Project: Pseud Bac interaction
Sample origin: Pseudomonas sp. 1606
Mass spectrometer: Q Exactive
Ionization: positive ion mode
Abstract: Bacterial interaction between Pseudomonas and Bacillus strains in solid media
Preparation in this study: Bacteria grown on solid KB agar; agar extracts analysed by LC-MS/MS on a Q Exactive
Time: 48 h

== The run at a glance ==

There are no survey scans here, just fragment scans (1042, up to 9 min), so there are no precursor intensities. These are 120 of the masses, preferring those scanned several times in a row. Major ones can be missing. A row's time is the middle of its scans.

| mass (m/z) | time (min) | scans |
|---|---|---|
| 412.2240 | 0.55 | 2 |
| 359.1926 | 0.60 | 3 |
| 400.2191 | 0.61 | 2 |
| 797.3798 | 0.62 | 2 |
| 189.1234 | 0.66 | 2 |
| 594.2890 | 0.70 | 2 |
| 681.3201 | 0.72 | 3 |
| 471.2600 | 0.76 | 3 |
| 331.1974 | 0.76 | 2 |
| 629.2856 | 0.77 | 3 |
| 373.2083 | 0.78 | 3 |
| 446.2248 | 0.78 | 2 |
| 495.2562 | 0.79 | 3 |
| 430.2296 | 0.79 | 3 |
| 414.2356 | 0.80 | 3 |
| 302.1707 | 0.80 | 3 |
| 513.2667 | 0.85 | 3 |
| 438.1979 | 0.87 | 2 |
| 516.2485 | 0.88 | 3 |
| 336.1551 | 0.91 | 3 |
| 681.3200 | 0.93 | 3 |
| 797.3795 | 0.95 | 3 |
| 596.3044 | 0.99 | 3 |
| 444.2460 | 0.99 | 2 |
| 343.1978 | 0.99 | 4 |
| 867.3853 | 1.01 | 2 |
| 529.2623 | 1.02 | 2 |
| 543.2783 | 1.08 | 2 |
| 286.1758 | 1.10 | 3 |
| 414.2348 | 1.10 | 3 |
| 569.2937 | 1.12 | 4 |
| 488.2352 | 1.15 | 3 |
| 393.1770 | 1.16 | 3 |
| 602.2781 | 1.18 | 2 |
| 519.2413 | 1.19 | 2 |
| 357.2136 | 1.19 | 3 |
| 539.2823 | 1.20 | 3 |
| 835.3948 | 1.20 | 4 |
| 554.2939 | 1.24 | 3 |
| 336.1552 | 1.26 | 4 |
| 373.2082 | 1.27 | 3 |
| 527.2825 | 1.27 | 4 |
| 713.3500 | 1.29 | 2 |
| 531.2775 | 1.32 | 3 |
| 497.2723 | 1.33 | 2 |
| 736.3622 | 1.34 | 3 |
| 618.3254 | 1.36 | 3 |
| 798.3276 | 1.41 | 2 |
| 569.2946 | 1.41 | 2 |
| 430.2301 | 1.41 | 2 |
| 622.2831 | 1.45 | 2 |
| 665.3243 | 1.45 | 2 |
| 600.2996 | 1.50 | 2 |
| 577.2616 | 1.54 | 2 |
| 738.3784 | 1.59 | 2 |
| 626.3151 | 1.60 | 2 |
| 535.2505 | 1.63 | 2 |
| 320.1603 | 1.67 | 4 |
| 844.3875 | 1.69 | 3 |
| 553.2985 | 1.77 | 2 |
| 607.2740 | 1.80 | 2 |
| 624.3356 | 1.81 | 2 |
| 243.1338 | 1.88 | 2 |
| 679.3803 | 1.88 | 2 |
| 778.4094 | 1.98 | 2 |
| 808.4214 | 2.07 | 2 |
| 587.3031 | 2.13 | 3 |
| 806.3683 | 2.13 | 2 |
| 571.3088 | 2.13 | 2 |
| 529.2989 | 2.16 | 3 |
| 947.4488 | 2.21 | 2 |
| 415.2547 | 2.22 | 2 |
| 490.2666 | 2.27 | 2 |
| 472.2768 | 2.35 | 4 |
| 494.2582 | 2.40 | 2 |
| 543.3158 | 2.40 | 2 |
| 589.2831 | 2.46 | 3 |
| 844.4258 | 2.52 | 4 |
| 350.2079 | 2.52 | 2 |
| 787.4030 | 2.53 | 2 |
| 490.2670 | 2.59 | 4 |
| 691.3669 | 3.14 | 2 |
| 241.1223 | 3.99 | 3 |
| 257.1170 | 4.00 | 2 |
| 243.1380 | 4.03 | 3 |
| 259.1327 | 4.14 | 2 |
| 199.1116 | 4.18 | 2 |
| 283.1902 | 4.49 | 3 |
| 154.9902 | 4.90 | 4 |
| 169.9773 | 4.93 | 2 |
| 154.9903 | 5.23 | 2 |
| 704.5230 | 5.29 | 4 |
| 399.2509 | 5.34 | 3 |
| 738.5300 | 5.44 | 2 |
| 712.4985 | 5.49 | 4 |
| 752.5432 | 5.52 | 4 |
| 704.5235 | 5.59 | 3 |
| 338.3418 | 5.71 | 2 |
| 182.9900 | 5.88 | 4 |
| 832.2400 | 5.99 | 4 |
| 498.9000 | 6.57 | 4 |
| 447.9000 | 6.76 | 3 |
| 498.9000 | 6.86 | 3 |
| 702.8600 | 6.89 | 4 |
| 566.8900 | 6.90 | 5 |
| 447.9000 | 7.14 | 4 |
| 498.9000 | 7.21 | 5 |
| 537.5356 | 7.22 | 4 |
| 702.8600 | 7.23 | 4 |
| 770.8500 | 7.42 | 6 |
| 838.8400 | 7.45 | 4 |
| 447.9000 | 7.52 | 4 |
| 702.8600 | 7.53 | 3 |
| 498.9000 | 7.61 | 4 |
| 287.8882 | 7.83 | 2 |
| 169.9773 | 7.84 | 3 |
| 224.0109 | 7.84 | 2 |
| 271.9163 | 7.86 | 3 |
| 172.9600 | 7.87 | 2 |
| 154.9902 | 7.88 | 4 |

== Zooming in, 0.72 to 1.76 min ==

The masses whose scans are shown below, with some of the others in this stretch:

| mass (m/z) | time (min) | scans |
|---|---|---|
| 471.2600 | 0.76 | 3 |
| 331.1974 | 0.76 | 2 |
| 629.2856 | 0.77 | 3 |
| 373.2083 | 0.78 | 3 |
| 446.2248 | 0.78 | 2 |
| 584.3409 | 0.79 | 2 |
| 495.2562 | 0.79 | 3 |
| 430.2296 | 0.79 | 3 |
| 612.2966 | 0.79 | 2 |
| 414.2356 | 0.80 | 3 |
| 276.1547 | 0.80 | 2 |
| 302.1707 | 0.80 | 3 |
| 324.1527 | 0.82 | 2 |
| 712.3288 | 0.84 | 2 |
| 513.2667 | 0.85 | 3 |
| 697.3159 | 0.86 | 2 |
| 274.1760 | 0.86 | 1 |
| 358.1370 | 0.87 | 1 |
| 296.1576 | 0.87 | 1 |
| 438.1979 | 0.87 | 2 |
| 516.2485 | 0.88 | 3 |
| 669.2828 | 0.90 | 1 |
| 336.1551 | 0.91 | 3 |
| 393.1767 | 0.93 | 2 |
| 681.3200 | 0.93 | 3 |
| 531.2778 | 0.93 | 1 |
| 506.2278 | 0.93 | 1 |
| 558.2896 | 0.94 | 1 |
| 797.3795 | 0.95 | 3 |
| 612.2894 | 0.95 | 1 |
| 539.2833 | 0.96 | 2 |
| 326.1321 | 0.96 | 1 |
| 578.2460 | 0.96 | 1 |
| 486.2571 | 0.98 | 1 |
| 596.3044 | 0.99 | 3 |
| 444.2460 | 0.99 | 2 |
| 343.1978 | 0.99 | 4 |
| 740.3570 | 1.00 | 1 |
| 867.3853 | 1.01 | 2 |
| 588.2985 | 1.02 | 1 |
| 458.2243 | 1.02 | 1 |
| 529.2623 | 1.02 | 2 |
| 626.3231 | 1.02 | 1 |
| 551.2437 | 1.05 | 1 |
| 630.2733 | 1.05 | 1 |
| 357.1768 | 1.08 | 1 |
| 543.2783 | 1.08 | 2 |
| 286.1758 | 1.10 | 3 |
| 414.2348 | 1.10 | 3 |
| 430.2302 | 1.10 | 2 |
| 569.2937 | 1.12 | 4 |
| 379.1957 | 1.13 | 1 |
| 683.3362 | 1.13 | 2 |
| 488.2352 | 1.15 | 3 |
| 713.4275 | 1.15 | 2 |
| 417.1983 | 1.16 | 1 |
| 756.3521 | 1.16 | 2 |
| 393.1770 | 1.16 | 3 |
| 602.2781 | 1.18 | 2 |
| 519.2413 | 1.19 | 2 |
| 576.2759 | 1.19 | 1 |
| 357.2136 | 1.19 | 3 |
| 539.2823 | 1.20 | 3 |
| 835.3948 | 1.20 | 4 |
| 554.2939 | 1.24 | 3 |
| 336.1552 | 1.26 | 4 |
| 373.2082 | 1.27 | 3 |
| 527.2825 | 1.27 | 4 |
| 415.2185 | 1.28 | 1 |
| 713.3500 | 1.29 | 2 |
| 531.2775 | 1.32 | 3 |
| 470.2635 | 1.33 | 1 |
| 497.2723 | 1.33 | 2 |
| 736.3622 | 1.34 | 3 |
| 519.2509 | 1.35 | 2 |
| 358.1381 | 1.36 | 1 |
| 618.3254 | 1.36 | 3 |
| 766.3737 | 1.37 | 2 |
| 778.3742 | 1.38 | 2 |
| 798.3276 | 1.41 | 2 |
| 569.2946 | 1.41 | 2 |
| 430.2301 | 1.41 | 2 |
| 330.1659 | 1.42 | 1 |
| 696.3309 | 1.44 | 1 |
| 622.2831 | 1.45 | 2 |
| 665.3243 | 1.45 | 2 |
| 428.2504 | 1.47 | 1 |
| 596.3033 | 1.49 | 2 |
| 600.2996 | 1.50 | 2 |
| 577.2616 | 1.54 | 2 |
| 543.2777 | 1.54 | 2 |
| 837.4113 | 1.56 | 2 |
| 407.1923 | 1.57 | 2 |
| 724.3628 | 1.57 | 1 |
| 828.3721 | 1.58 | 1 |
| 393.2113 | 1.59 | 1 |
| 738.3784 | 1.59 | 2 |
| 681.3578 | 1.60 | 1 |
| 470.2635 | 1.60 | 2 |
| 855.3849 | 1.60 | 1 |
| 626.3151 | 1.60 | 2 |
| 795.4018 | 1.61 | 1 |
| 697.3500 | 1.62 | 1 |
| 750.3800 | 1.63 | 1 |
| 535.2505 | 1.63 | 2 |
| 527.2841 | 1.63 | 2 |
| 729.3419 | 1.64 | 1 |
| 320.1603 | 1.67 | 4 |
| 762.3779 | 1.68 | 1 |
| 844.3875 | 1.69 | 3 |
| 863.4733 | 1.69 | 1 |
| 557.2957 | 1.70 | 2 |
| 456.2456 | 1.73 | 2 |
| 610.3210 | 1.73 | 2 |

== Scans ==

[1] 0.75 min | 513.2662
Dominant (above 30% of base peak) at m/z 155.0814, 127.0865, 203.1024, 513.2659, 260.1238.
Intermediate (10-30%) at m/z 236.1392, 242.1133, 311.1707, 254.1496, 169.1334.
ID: [M+H]+ of C22H36N6O8; probably CC(C)C(NC(=O)C1CCCN1C(=O)CN)C(=O)NCC(=O)N1CCCC1C(=O)NC(CO)C(=O)O or a near isomer. Class: Polypeptides.
Assigned peaks:
- 127.0865 C6H11N2O+
- 155.0814 C7H11N2O2+
- 169.1334 C9H17N2O+
- 203.1024 C8H15N2O4+
- 236.1392 C12H18N3O2+
- 242.1133 C10H16N3O4+
- 254.1496 C12H20N3O3+
- 260.1238 C10H18N3O5+
- 513.2659 C22H37N6O8+ (precursor)

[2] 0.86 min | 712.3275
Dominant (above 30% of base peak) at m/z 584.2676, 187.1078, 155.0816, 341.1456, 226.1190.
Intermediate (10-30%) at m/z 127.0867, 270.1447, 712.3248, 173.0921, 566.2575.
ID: Low-mass fragments fit 173.0921 C7H13N2O3+, 155.0816 C7H11N2O2+, 127.0867 C6H11N2O+.

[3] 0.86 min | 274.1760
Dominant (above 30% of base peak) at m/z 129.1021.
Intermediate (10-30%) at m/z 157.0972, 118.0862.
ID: [M+H]+ of C12H23N3O4; a weak lead is Gly-Val-Val, CC(C)C(NC(=O)C(NC(=O)CN)C(C)C)C(=O)O or something close to it.
Assigned peaks:
- 118.0862 C5H12NO2+
- 129.1021 C6H13N2O+
- 157.0972 C7H13N2O2+

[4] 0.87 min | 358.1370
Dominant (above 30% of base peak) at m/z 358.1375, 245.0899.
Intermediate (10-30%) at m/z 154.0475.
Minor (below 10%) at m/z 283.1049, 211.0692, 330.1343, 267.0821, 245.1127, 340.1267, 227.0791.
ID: Likely formula C16H21N3O5 ([M+Na]+, ion C16H21N3NaO5+). This ion alone may not settle the call.
Assigned peaks:
- 154.0475 C5H9NNaO3+
- 211.0692 C7H12N2NaO4+
- 227.0791 C11H12N2NaO2+
- 245.0899 C11H14N2NaO3+
- 245.1127 C10H17N2O5+
- 267.0821 C9H14N3NaO5+•
- 283.1049 C14H16N2NaO3+
- 340.1267 C16H19N3NaO4+
- 358.1375 C16H21N3NaO5+ (precursor)

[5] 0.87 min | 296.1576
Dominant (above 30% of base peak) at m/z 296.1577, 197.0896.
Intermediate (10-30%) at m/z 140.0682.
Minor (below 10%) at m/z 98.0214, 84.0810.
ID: Comes out with scan 3, and the two masses fit one molecule, C12H23N3O4, as [M+H]+ there and [M+Na]+ here. The ion is then C12H23N3NaO4+.
Assigned peaks:
- 140.0682 C5H11NNaO2+
- 197.0896 C7H14N2NaO3+
- 296.1577 C12H23N3NaO4+ (precursor)
Chance of each structure for C12H23N3O4 [M+Na]+:
- Gly-Val-Val, CC(C)C(NC(=O)C(NC(=O)CN)C(C)C)C(=O)O (0.49)
- none of these (0.51)

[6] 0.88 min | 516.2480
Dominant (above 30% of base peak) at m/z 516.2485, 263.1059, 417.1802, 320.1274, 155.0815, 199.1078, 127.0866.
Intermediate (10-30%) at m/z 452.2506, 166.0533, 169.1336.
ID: Likely formula C22H37N5O7S ([M+H]+, ion C22H38N5O7S+).
Assigned peaks:
- 127.0866 C6H11N2O+
- 155.0815 C7H11N2O2+
- 166.0533 C5H12NO3S+
- 169.1336 C9H17N2O+
- 199.1078 C9H15N2O3+
- 417.1802 C17H29N4O6S+
- 452.2506 C21H34N5O6+
- 516.2485 C22H38N5O7S+ (precursor)

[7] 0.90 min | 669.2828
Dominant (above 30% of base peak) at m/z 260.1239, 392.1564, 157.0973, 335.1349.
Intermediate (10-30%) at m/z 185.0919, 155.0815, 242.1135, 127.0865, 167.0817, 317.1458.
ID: Low-mass fragments fit 167.0817 C8H11N2O2+, 157.0973 C7H13N2O2+, 155.0815 C7H11N2O2+, 127.0865 C6H11N2O+.

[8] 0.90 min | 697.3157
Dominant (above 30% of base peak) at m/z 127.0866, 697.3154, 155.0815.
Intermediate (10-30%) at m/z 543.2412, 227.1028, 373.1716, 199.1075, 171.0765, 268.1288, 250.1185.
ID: Ion formula probably C29H45N8O12+.
Assigned peaks:
- 127.0866 C6H11N2O+
- 155.0815 C7H11N2O2+
- 171.0765 C7H11N2O3+
- 199.1075 C9H15N2O3+
- 227.1028 C10H15N2O4+
- 250.1185 C12H16N3O3+
- 268.1288 C12H18N3O4+
- 543.2412 C22H35N6O10+
- 697.3154 C29H45N8O12+ (precursor)
Chance of each structure for C29H44N8O12 [M+H]+:
- CC(NC(=O)CNC(=O)C(CCC(=O)O)NC(=O)C1CCCN1C(=O)CNC(=O)C1CC(O)CN1C(=O)C1CCCN1C(=O)CN)C(=O)O (in silico) (0.10)
- none of these (0.90)

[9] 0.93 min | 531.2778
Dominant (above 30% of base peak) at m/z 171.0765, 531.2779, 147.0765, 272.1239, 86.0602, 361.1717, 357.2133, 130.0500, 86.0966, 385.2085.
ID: Ion formula probably C22H39N6O9+.
Assigned peaks:
- 86.0602 C4H8NO+
- 86.0966 C5H12N+
- 130.0500 C5H8NO3+
- 147.0765 C5H11N2O3+
- 171.0765 C7H11N2O3+
- 272.1239 C11H18N3O5+
- 361.1717 C14H25N4O7+
- 385.2085 C17H29N4O6+
- 531.2779 C22H39N6O9+ (precursor)

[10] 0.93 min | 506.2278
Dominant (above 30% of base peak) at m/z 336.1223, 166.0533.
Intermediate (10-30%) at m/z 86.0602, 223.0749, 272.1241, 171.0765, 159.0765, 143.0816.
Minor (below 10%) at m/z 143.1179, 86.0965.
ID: Likely formula C20H35N5O8S ([M+H]+, ion C20H36N5O8S+).
Assigned peaks:
- 86.0602 C4H8NO+
- 143.0816 C6H11N2O2+
- 143.1179 C7H15N2O+
- 159.0765 C6H11N2O3+
- 166.0533 C5H12NO3S+
- 171.0765 C7H11N2O3+
- 272.1241 C11H18N3O5+
- 336.1223 C12H22N3O6S+

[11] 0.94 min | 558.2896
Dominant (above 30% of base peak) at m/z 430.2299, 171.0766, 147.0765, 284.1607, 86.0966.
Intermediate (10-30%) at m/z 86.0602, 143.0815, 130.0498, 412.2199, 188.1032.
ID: Likely formula C23H39N7O9 ([M+H]+, ion C23H40N7O9+).
Assigned peaks:
- 86.0602 C4H8NO+
- 86.0966 C5H12N+
- 130.0498 C5H8NO3+
- 143.0815 C6H11N2O2+
- 147.0765 C5H11N2O3+
- 171.0766 C7H11N2O3+
- 188.1032 C7H14N3O3+
- 284.1607 C13H22N3O4+
- 412.2199 C18H30N5O6+
- 430.2299 C18H32N5O7+

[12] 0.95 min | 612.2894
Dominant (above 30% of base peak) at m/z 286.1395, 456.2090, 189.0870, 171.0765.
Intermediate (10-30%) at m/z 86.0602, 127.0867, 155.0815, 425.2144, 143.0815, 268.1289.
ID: Low-mass fragments fit 171.0765 C7H11N2O3+, 155.0815 C7H11N2O2+, 143.0815 C6H11N2O2+, 127.0867 C6H11N2O+, 86.0602 C4H8NO+.

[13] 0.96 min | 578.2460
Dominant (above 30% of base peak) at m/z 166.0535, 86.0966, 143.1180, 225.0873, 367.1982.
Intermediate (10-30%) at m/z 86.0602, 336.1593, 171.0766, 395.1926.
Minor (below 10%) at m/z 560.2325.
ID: Low-mass fragments fit 171.0766 C7H11N2O3+, 143.1180 C7H15N2O+, 86.0966 C5H12N+, 86.0602 C4H8NO+.

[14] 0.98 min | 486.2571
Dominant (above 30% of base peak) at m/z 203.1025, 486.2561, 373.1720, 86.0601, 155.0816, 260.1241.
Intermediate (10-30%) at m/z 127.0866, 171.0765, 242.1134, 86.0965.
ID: Likely formula C21H35N5O8 ([M+H]+, ion C21H36N5O8+).
Assigned peaks:
- 86.0601 C4H8NO+
- 86.0965 C5H12N+
- 127.0866 C6H11N2O+
- 155.0816 C7H11N2O2+
- 171.0765 C7H11N2O3+
- 203.1025 C8H15N2O4+
- 242.1134 C10H16N3O4+
- 260.1241 C10H18N3O5+
- 373.1720 C15H25N4O7+
- 486.2561 C21H36N5O8+ (precursor)

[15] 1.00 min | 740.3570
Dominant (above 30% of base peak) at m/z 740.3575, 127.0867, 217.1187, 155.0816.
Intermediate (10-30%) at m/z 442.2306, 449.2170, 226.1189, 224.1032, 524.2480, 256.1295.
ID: Ion C40H47FN7O6+; neutral C40H46FN7O6, RDBE 21; structure open.
Assigned peaks:
- 127.0867 C6H11N2O+
- 155.0816 C7H11N2O2+
- 217.1187 C9H17N2O4+
- 224.1032 C10H14N3O3+
- 524.2480 C33H33FN2O3+•
- 740.3575 C40H47FN7O6+ (precursor)

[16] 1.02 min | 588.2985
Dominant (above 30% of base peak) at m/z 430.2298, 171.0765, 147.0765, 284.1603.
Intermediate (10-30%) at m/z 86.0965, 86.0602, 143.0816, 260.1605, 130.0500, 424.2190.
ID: Likely formula C24H41N7O10 ([M+H]+, ion C24H42N7O10+).
Assigned peaks:
- 86.0602 C4H8NO+
- 86.0965 C5H12N+
- 130.0500 C5H8NO3+
- 143.0816 C6H11N2O2+
- 147.0765 C5H11N2O3+
- 171.0765 C7H11N2O3+
- 260.1605 C11H22N3O4+
- 284.1603 C13H22N3O4+
- 430.2298 C18H32N5O7+

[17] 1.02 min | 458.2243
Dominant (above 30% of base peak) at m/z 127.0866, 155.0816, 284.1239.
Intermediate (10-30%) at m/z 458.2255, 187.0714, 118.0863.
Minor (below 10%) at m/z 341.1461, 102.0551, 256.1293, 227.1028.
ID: Likely formula C19H31N5O8 ([M+H]+, ion C19H32N5O8+). Class: Polypeptides.
Assigned peaks:
- 102.0551 C4H8NO2+
- 118.0863 C5H12NO2+
- 127.0866 C6H11N2O+
- 155.0816 C7H11N2O2+
- 187.0714 C7H11N2O4+
- 227.1028 C10H15N2O4+
- 256.1293 C11H18N3O4+
- 284.1239 C12H18N3O5+
- 341.1461 C14H21N4O6+
- 458.2255 C19H32N5O8+ (precursor)
Chance of each structure for C19H31N5O8 [M+H]+:
- CC(C)C(NC(=O)CNC(=O)C(CCC(=O)O)NC(=O)C1CCCN1C(=O)CN)C(=O)O (in silico) (0.19)
- none of these (0.81)

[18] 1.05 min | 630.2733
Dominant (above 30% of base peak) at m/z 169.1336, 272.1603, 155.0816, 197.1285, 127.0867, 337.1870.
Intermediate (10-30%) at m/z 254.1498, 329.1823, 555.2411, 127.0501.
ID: Likely formula C25H39N7O12 ([M+H]+, ion C25H40N7O12+). Class: Polypeptides.
Assigned peaks:
- 127.0501 C5H7N2O2+
- 127.0867 C6H11N2O+
- 155.0816 C7H11N2O2+
- 169.1336 C9H17N2O+
- 197.1285 C10H17N2O2+
- 254.1498 C12H20N3O3+
- 272.1603 C12H22N3O4+
- 329.1823 C14H25N4O5+
- 555.2411 C23H35N6O10+

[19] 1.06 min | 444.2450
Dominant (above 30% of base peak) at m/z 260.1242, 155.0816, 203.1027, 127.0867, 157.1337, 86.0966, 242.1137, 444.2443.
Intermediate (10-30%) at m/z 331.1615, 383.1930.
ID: Likely formula C19H33N5O7 ([M+H]+, ion C19H34N5O7+).
Assigned peaks:
- 86.0966 C5H12N+
- 127.0867 C6H11N2O+
- 155.0816 C7H11N2O2+
- 157.1337 C8H17N2O+
- 203.1027 C8H15N2O4+
- 242.1137 C10H16N3O4+
- 260.1242 C10H18N3O5+
- 331.1615 C13H23N4O6+
- 383.1930 C17H27N4O6+
- 444.2443 C19H34N5O7+ (precursor)

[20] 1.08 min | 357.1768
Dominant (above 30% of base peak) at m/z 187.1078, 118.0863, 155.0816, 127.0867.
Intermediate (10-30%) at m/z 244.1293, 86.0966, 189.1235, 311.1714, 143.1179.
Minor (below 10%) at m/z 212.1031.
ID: Ion formula probably C15H25N4O6+.
Assigned peaks:
- 86.0966 C5H12N+
- 118.0863 C5H12NO2+
- 127.0867 C6H11N2O+
- 143.1179 C7H15N2O+
- 155.0816 C7H11N2O2+
- 187.1078 C8H15N2O3+
- 189.1235 C8H17N2O3+
- 212.1031 C9H14N3O3+
- 244.1293 C10H18N3O4+
- 311.1714 C14H23N4O4+

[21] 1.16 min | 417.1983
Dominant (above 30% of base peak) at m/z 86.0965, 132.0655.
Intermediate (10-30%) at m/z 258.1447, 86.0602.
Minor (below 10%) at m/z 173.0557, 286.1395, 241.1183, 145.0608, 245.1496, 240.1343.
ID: Likely formula C17H28N4O8 ([M+H]+, ion C17H29N4O8+). Class: Carboxylic acids and derivatives.
Assigned peaks:
- 86.0602 C4H8NO+
- 86.0965 C5H12N+
- 132.0655 C5H10NO3+
- 145.0608 C5H9N2O3+
- 173.0557 C6H9N2O4+
- 241.1183 C11H17N2O4+
- 258.1447 C11H20N3O4+
- 286.1395 C12H20N3O5+
Chance of each structure for C17H28N4O8 [M+H]+:
- CCC(C)C(NC(=O)C(CC(=O)O)NC(=O)CN)C(=O)N1CC(O)CC1C(=O)O (in silico) (0.15)
- CC(C)CC(NC(=O)C(CC(=O)O)NC(=O)CN)C(=O)N1CC(O)CC1C(=O)O (in silico) (0.04)
- none of these (0.81)

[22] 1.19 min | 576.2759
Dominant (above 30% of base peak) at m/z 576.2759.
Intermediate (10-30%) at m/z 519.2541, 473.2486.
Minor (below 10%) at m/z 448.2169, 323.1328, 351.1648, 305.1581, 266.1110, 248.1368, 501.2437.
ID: Likely formula C24H39N7O8 ([M+Na]+, ion C24H39N7NaO8+). Class: Polypeptides.
Assigned peaks:
- 248.1368 C11H19N3NaO2+
- 266.1110 C10H17N3NaO4+
- 323.1328 C12H20N4NaO5+
- 351.1648 C14H24N4NaO5+
- 448.2169 C19H31N5NaO6+
- 473.2486 C21H34N6NaO5+
- 501.2437 C22H34N6NaO6+
- 519.2541 C22H36N6NaO7+
- 576.2759 C24H39N7NaO8+ (precursor)

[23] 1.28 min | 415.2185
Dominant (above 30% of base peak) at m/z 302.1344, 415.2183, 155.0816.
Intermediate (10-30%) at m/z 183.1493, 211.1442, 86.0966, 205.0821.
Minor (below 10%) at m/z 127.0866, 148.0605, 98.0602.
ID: Likely formula C18H30N4O7 ([M+H]+, ion C18H31N4O7+). Class: Polypeptides.
Assigned peaks:
- 86.0966 C5H12N+
- 127.0866 C6H11N2O+
- 148.0605 C5H10NO4+
- 155.0816 C7H11N2O2+
- 183.1493 C10H19N2O+
- 205.0821 C7H13N2O5+
- 211.1442 C11H19N2O2+
- 302.1344 C12H20N3O6+
- 415.2183 C18H31N4O7+ (precursor)
Chance of each structure for C18H30N4O7 [M+H]+:
- CCC(C)C(N)C(=O)N1CCCC1C(=O)NCC(=O)NC(CCC(=O)O)C(=O)O (in silico) (0.07)
- CC(C)CC(N)C(=O)N1CCCC1C(=O)NCC(=O)NC(CCC(=O)O)C(=O)O (in silico) (0.06)
- none of these (0.87)

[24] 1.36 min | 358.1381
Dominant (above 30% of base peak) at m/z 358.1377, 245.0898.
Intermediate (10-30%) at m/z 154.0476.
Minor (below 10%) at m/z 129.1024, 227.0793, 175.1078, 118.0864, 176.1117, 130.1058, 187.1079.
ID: Likely formula C16H21N3O5 ([M+Na]+, ion C16H21N3NaO5+). Class: Carboxylic acids and derivatives. This ion alone may not settle the call.
Assigned peaks:
- 118.0864 C5H12NO2+
- 129.1024 C6H13N2O+
- 154.0476 C5H9NNaO3+
- 175.1078 C7H15N2O3+
- 187.1079 C8H15N2O3+
- 227.0793 C11H12N2NaO2+
- 245.0898 C11H14N2NaO3+
- 358.1377 C16H21N3NaO5+ (precursor)

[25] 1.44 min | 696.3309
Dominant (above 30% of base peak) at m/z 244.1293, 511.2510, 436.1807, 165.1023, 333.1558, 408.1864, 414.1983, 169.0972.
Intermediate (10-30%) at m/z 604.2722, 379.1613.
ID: Ion formula probably C29H46N9O11+. This ion alone may not settle the call.
Assigned peaks:
- 165.1023 C9H13N2O+
- 169.0972 C8H13N2O2+
- 244.1293 C10H18N3O4+
- 333.1558 C16H21N4O4+
- 408.1864 C17H30NO10+
- 436.1807 C18H30NO11+
- 511.2510 C22H35N6O8+
- 604.2722 C27H38N7O9+

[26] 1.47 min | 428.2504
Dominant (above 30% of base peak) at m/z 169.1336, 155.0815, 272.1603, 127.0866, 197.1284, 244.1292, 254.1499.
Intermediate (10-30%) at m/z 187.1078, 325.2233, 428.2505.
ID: Likely formula C19H33N5O6 ([M+H]+, ion C19H34N5O6+).
Assigned peaks:
- 127.0866 C6H11N2O+
- 155.0815 C7H11N2O2+
- 169.1336 C9H17N2O+
- 187.1078 C8H15N2O3+
- 197.1284 C10H17N2O2+
- 244.1292 C10H18N3O4+
- 254.1499 C12H20N3O3+
- 272.1603 C12H22N3O4+
- 325.2233 C16H29N4O3+
- 428.2505 C19H34N5O6+ (precursor)
Chance of each structure for C19H33N5O6 [M+H]+:
- CC(C)C(N)C(=O)N1CCCC1C(=O)NCC(=O)NC(C(=O)NCC(=O)O)C(C)C (0.10)
- none of these (0.90)

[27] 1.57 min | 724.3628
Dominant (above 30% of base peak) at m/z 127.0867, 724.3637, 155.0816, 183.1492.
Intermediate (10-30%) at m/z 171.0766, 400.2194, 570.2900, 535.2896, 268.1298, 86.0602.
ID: Tentative formulas, best first: C33H55N3NaO13+ 0.89. If right, neutral C33H55N3O13, [M+Na]+. Assuming C33H55N3NaO13+: peaks explained: 268.1298 C12H18N3O4+, 183.1492 C10H19N2O+, 171.0766 C7H11N2O3+, 155.0816 C7H11N2O2+, 127.0867 C6H11N2O+, 86.0602 C4H8NO+.

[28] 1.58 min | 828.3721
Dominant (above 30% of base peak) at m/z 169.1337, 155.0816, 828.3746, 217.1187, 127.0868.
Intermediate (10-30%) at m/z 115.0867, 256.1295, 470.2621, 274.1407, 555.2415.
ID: Ion formula probably C34H54N9O15+.
Assigned peaks:
- 115.0867 C5H11N2O+
- 127.0868 C6H11N2O+
- 155.0816 C7H11N2O2+
- 169.1337 C9H17N2O+
- 217.1187 C9H17N2O4+
- 256.1295 C11H18N3O4+
- 828.3746 C34H54N9O15+ (precursor)

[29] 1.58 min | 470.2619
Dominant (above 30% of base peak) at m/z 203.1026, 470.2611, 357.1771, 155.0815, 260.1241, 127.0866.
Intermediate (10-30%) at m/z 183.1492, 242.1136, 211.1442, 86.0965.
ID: Ion formula probably C21H36N5O7+. This ion alone may not settle the call.
Assigned peaks:
- 86.0965 C5H12N+
- 127.0866 C6H11N2O+
- 155.0815 C7H11N2O2+
- 183.1492 C10H19N2O+
- 203.1026 C8H15N2O4+
- 211.1442 C11H19N2O2+
- 242.1136 C10H16N3O4+
- 260.1241 C10H18N3O5+
- 357.1771 C15H25N4O6+
- 470.2611 C21H36N5O7+ (precursor)

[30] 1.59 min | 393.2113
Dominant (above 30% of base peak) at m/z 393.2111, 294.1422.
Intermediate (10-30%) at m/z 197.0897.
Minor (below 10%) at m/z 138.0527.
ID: Likely formula C17H30N4O5 ([M+Na]+, ion C17H30N4NaO5+).
Assigned peaks:
- 197.0897 C7H14N2NaO3+
- 294.1422 C12H21N3NaO4+
- 393.2111 C17H30N4NaO5+ (precursor)
Chance of each structure for C17H30N4O5 [M+Na]+:
- CC(C)C(N)C(=O)NCC(=O)N1CCCC1C(=O)NC(C(=O)O)C(C)C (in silico) (0.17)
- none of these (0.83)

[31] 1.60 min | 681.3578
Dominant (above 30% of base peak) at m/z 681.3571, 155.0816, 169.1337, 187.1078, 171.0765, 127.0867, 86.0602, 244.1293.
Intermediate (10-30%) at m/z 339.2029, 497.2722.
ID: Ion formula probably C30H49N8O10+.
Assigned peaks:
- 86.0602 C4H8NO+
- 127.0867 C6H11N2O+
- 155.0816 C7H11N2O2+
- 169.1337 C9H17N2O+
- 171.0765 C7H11N2O3+
- 187.1078 C8H15N2O3+
- 244.1293 C10H18N3O4+
- 339.2029 C16H27N4O4+
- 497.2722 C22H37N6O7+
- 681.3571 C30H49N8O10+ (precursor)

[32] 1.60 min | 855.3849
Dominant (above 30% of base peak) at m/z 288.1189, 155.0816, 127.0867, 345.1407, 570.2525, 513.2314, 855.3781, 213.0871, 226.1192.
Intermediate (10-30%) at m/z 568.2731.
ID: Low-mass fragments fit 155.0816 C7H11N2O2+, 127.0867 C6H11N2O+.

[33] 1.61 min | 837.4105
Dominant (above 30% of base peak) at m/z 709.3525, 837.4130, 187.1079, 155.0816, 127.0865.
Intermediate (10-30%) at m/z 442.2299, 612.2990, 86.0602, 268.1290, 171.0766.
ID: Likely formula C36H56N10O13 ([M+H]+, ion C36H57N10O13+).
Assigned peaks:
- 86.0602 C4H8NO+
- 127.0865 C6H11N2O+
- 155.0816 C7H11N2O2+
- 171.0766 C7H11N2O3+
- 187.1079 C8H15N2O3+
- 268.1290 C12H18N3O4+
- 612.2990 C26H42N7O10+
- 837.4130 C36H57N10O13+ (precursor)

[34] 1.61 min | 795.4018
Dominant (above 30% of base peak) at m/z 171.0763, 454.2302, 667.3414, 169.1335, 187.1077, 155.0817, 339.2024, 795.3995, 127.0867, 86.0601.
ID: Low-mass fragments fit 171.0763 C7H11N2O3+, 169.1335 C9H17N2O+, 155.0817 C7H11N2O2+, 127.0867 C6H11N2O+, 86.0601 C4H8NO+.

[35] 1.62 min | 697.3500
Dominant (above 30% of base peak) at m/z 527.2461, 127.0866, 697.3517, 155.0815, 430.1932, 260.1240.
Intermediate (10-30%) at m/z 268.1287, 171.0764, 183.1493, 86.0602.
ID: Likely formula C30H48N8O11 ([M+H]+, ion C30H49N8O11+). Class: Polypeptides.
Assigned peaks:
- 86.0602 C4H8NO+
- 127.0866 C6H11N2O+
- 155.0815 C7H11N2O2+
- 171.0764 C7H11N2O3+
- 183.1493 C10H19N2O+
- 260.1240 C10H18N3O5+
- 268.1287 C12H18N3O4+
- 430.1932 C17H28N5O8+
- 527.2461 C22H35N6O9+
- 697.3517 C30H49N8O11+ (precursor)

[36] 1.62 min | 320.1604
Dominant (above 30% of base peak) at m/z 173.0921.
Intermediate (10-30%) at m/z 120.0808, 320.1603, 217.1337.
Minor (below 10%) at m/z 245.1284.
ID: [M+H]+ of C16H21N3O4; probably Phe-Pro-Gly, NC(Cc1ccccc1)C(=O)N1CCCC1C(=O)NCC(=O)O or a near isomer. Class: Carboxylic acids and derivatives.
Assigned peaks:
- 120.0808 C8H10N+
- 173.0921 C7H13N2O3+
- 217.1337 C13H17N2O+
- 245.1284 C14H17N2O2+
- 320.1603 C16H22N3O4+ (precursor)

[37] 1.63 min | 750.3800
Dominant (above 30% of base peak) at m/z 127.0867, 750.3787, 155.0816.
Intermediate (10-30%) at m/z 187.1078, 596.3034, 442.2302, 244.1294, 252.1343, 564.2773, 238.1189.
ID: Low-mass fragments fit 155.0816 C7H11N2O2+, 127.0867 C6H11N2O+.

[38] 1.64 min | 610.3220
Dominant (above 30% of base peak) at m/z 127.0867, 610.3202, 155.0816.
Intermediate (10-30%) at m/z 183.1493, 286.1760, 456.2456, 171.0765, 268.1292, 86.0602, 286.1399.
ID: Ion formula probably C27H44N7O9+.
Assigned peaks:
- 86.0602 C4H8NO+
- 127.0867 C6H11N2O+
- 155.0816 C7H11N2O2+
- 171.0765 C7H11N2O3+
- 183.1493 C10H19N2O+
- 268.1292 C12H18N3O4+
- 286.1399 C12H20N3O5+
- 286.1760 C13H24N3O4+
- 456.2456 C20H34N5O7+
- 610.3202 C27H44N7O9+ (precursor)

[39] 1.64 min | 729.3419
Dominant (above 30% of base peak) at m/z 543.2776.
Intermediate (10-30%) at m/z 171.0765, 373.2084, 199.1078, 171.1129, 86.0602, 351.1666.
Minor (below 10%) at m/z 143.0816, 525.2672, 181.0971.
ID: Ion formula probably C30H49N8O13+.
Assigned peaks:
- 86.0602 C4H8NO+
- 143.0816 C6H11N2O2+
- 171.0765 C7H11N2O3+
- 171.1129 C8H15N2O2+
- 181.0971 C9H13N2O2+
- 199.1078 C9H15N2O3+
- 351.1666 C16H23N4O5+

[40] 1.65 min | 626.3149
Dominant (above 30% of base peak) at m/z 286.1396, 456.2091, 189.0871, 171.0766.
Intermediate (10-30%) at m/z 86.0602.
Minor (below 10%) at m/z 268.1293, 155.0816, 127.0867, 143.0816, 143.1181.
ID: Likely formula C27H43N7O10 ([M+H]+, ion C27H44N7O10+).
Assigned peaks:
- 86.0602 C4H8NO+
- 127.0867 C6H11N2O+
- 143.0816 C6H11N2O2+
- 143.1181 C7H15N2O+
- 155.0816 C7H11N2O2+
- 171.0766 C7H11N2O3+
- 189.0871 C7H13N2O4+
- 268.1293 C12H18N3O4+
- 286.1396 C12H20N3O5+
- 456.2091 C19H30N5O8+

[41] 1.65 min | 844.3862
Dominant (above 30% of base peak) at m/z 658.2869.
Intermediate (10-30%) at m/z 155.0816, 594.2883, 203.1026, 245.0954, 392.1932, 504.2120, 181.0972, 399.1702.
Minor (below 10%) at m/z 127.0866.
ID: Low-mass fragments fit 155.0816 C7H11N2O2+, 127.0866 C6H11N2O+.

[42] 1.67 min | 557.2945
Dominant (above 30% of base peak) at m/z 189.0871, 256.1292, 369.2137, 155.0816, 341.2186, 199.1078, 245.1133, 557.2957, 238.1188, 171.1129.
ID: Likely formula C24H40N6O9 ([M+H]+, ion C24H41N6O9+). This scan alone may not settle the call.
Assigned peaks:
- 155.0816 C7H11N2O2+
- 171.1129 C8H15N2O2+
- 189.0871 C7H13N2O4+
- 199.1078 C9H15N2O3+
- 238.1188 C11H16N3O3+
- 245.1133 C10H17N2O5+
- 256.1292 C11H18N3O4+
- 341.2186 C16H29N4O4+
- 369.2137 C17H29N4O5+
- 557.2957 C24H41N6O9+ (precursor)
Chance of each structure for C24H40N6O9 [M+H]+:
- CC(C)C(NC(=O)CN)C(=O)NC(C(=O)NCC(=O)N1CCCC1C(=O)NC(CCC(=O)O)C(=O)O)C(C)C (in silico) (0.12)
- CC(C)C(N)C(=O)NCC(=O)NC(C(=O)NCC(=O)N1CCCC1C(=O)NC(CCC(=O)O)C(=O)O)C(C)C (in silico) (0.03)
- none of these (0.85)

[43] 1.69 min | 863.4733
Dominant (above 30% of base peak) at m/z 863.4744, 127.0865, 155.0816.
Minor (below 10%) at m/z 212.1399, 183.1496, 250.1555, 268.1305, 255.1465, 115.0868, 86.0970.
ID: Ion formula probably C38H63N12O11+.
Assigned peaks:
- 86.0970 C5H12N+
- 115.0868 C5H11N2O+
- 127.0865 C6H11N2O+
- 155.0816 C7H11N2O2+
- 183.1496 C10H19N2O+
- 212.1399 C10H18N3O2+
- 250.1555 C13H20N3O2+
- 255.1465 C13H21NO4+•
- 268.1305 C13H14N7+
- 863.4744 C38H63N12O11+ (precursor)

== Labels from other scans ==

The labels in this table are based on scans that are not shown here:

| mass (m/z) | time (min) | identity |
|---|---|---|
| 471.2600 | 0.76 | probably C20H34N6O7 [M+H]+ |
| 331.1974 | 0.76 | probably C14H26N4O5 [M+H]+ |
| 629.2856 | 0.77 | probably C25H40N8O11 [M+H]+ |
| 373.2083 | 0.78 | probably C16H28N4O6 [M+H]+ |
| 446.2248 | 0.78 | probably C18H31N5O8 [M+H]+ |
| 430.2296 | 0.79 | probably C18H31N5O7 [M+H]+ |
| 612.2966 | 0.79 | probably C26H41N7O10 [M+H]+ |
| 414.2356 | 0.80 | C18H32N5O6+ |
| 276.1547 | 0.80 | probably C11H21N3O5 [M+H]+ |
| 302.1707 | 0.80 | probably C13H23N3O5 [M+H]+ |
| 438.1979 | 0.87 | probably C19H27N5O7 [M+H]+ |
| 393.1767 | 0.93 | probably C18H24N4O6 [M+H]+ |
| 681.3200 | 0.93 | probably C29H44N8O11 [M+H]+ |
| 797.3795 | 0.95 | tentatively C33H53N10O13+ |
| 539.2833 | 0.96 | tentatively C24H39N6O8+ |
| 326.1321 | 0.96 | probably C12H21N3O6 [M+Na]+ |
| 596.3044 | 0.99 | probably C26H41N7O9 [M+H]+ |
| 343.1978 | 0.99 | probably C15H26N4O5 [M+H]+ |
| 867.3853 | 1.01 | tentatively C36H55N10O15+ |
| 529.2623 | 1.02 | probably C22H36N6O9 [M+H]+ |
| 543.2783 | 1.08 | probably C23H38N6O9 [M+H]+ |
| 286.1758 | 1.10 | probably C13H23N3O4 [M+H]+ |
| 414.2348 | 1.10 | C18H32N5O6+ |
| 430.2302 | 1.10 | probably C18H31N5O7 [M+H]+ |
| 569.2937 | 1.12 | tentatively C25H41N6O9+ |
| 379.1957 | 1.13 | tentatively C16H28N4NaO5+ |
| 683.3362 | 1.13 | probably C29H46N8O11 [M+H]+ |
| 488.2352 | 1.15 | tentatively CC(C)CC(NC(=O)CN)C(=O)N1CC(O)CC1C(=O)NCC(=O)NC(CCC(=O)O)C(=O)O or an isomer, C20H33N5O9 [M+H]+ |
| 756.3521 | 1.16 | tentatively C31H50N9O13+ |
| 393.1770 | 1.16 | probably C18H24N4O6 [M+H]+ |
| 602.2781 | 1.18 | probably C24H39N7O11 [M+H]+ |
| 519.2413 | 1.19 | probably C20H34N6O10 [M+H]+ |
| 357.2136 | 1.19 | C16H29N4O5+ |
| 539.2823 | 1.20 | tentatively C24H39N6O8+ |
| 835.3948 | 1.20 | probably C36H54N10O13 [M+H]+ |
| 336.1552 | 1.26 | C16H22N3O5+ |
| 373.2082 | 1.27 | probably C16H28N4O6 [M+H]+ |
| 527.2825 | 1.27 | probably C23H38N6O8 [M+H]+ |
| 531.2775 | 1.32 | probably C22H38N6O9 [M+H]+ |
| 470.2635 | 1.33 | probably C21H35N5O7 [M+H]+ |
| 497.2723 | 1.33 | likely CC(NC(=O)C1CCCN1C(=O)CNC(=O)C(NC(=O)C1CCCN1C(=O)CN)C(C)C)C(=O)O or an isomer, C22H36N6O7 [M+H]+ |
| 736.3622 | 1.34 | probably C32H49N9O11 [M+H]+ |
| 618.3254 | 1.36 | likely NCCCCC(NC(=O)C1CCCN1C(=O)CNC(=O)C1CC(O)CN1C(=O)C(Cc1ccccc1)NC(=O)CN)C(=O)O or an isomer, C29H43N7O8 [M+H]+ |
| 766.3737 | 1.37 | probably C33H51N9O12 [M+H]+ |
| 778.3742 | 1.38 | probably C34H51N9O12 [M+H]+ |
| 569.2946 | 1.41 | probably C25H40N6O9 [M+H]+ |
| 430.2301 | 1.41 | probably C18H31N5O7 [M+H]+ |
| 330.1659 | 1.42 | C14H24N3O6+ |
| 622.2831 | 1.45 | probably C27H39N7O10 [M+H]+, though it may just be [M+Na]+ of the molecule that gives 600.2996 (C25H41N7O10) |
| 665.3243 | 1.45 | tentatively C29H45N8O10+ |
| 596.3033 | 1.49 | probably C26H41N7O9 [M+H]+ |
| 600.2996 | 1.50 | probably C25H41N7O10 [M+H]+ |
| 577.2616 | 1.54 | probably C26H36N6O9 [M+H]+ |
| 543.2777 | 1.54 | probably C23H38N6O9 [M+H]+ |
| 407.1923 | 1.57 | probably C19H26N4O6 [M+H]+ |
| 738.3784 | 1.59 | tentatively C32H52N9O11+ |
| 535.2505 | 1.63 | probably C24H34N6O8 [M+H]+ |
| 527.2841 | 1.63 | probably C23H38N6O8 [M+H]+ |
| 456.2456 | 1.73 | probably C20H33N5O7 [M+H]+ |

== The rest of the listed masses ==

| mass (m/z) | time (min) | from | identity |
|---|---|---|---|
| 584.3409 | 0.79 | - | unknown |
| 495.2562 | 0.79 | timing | probably [M+H-H2O]+ of the molecule that gives 513.2667 (C22H36N6O8) |
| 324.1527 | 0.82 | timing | probably [M+Na]+ of the molecule that gives 302.1707 (C13H23N3O5) |
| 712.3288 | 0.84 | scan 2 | unknown |
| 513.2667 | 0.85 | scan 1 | likely CC(C)C(NC(=O)C1CCCN1C(=O)CN)C(=O)NCC(=O)N1CCCC1C(=O)NC(CO)C(=O)O or an isomer, C22H36N6O8 [M+H]+ |
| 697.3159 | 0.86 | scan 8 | tentatively C29H45N8O12+ |
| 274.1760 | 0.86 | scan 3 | tentatively Gly-Val-Val or an isomer, C12H23N3O4 [M+H]+ |
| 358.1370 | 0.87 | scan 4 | probably C16H21N3O5 [M+Na]+ |
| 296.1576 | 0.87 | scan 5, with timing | probably [M+Na]+ of the molecule that gives 274.1760 (tentatively Gly-Val-Val or an isomer) |
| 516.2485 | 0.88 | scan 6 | probably C22H37N5O7S [M+H]+ |
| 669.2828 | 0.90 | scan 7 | unknown |
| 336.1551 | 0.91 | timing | probably [M+H]+ of the molecule that gives 358.1370 (C16H21N3O5) |
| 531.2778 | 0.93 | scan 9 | tentatively C22H39N6O9+ |
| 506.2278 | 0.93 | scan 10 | probably C20H35N5O8S [M+H]+ |
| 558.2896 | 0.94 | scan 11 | probably C23H39N7O9 [M+H]+ |
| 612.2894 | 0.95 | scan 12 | unknown |
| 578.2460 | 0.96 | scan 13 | unknown |
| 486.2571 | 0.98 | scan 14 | probably C21H35N5O8 [M+H]+ |
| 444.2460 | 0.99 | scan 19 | probably C19H33N5O7 [M+H]+ |
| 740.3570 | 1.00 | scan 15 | C40H47FN7O6+ |
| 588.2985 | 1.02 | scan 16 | probably C24H41N7O10 [M+H]+ |
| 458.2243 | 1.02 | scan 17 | probably C19H31N5O8 [M+H]+ |
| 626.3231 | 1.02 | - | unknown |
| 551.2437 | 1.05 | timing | probably [M+Na]+ of the molecule that gives 529.2623 (C22H36N6O9) |
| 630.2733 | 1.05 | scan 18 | probably C25H39N7O12 [M+H]+ |
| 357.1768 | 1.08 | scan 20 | tentatively C15H25N4O6+ |
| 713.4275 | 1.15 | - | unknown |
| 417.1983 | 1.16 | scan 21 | probably C17H28N4O8 [M+H]+ |
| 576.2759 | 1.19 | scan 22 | probably C24H39N7O8 [M+Na]+ |
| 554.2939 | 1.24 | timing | probably [M+H]+ of the molecule that gives 576.2759 (C24H39N7O8) |
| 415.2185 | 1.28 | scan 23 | probably C18H30N4O7 [M+H]+ |
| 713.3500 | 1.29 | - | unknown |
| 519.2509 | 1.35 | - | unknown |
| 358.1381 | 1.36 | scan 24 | probably C16H21N3O5 [M+Na]+ |
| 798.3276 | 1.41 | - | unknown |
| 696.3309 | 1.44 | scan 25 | tentatively C29H46N9O11+ |
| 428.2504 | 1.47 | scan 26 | probably C19H33N5O6 [M+H]+ |
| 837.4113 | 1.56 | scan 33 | probably C36H56N10O13 [M+H]+ |
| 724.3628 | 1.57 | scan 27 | unknown |
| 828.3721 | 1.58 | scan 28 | tentatively C34H54N9O15+ |
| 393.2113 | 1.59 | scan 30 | probably C17H30N4O5 [M+Na]+ |
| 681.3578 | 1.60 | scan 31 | tentatively C30H49N8O10+ |
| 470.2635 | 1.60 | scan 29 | tentatively C21H36N5O7+ |
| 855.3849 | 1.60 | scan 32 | unknown |
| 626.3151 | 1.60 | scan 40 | probably C27H43N7O10 [M+H]+ |
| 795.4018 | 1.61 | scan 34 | unknown |
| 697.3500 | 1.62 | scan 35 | probably C30H48N8O11 [M+H]+ |
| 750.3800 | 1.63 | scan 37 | unknown |
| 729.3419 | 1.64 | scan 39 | tentatively C30H49N8O13+ |
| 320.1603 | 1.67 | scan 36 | likely Phe-Pro-Gly or an isomer, C16H21N3O4 [M+H]+ |
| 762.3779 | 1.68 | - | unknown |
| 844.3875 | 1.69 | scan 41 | unknown |
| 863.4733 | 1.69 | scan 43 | tentatively C38H63N12O11+ |
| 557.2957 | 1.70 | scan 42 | probably C24H40N6O9 [M+H]+ |
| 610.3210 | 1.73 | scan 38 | tentatively C27H44N7O9+ |

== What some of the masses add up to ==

- At 0.80 min, 2 masses probably come from one molecule, C13H23N3O5: 302.1707 [M+H]+ and 324.1527 [M+Na]+.
- At 0.85 min, 2 masses probably come from one molecule, likely CC(C)C(NC(=O)C1CCCN1C(=O)CN)C(=O)NCC(=O)N1CCCC1C(=O)NC(CO)C(=O)O or an isomer (C22H36N6O8): 513.2667 [M+H]+ and 495.2562 [M+H-H2O]+.
- At 0.86 min, 2 masses probably come from one molecule, tentatively Gly-Val-Val or an isomer (C12H23N3O4): 274.1760 [M+H]+ and 296.1576 [M+Na]+.
- At 0.87 min, 2 masses probably come from one molecule, C16H21N3O5: 358.1370 [M+Na]+ and 336.1551 [M+H]+.
- At 1.02 min, 2 masses probably come from one molecule, C22H36N6O9: 529.2623 [M+H]+ and 551.2437 [M+Na]+.
- At 1.19 min, 2 masses probably come from one molecule, C24H39N7O8: 576.2759 [M+Na]+ and 554.2939 [M+H]+.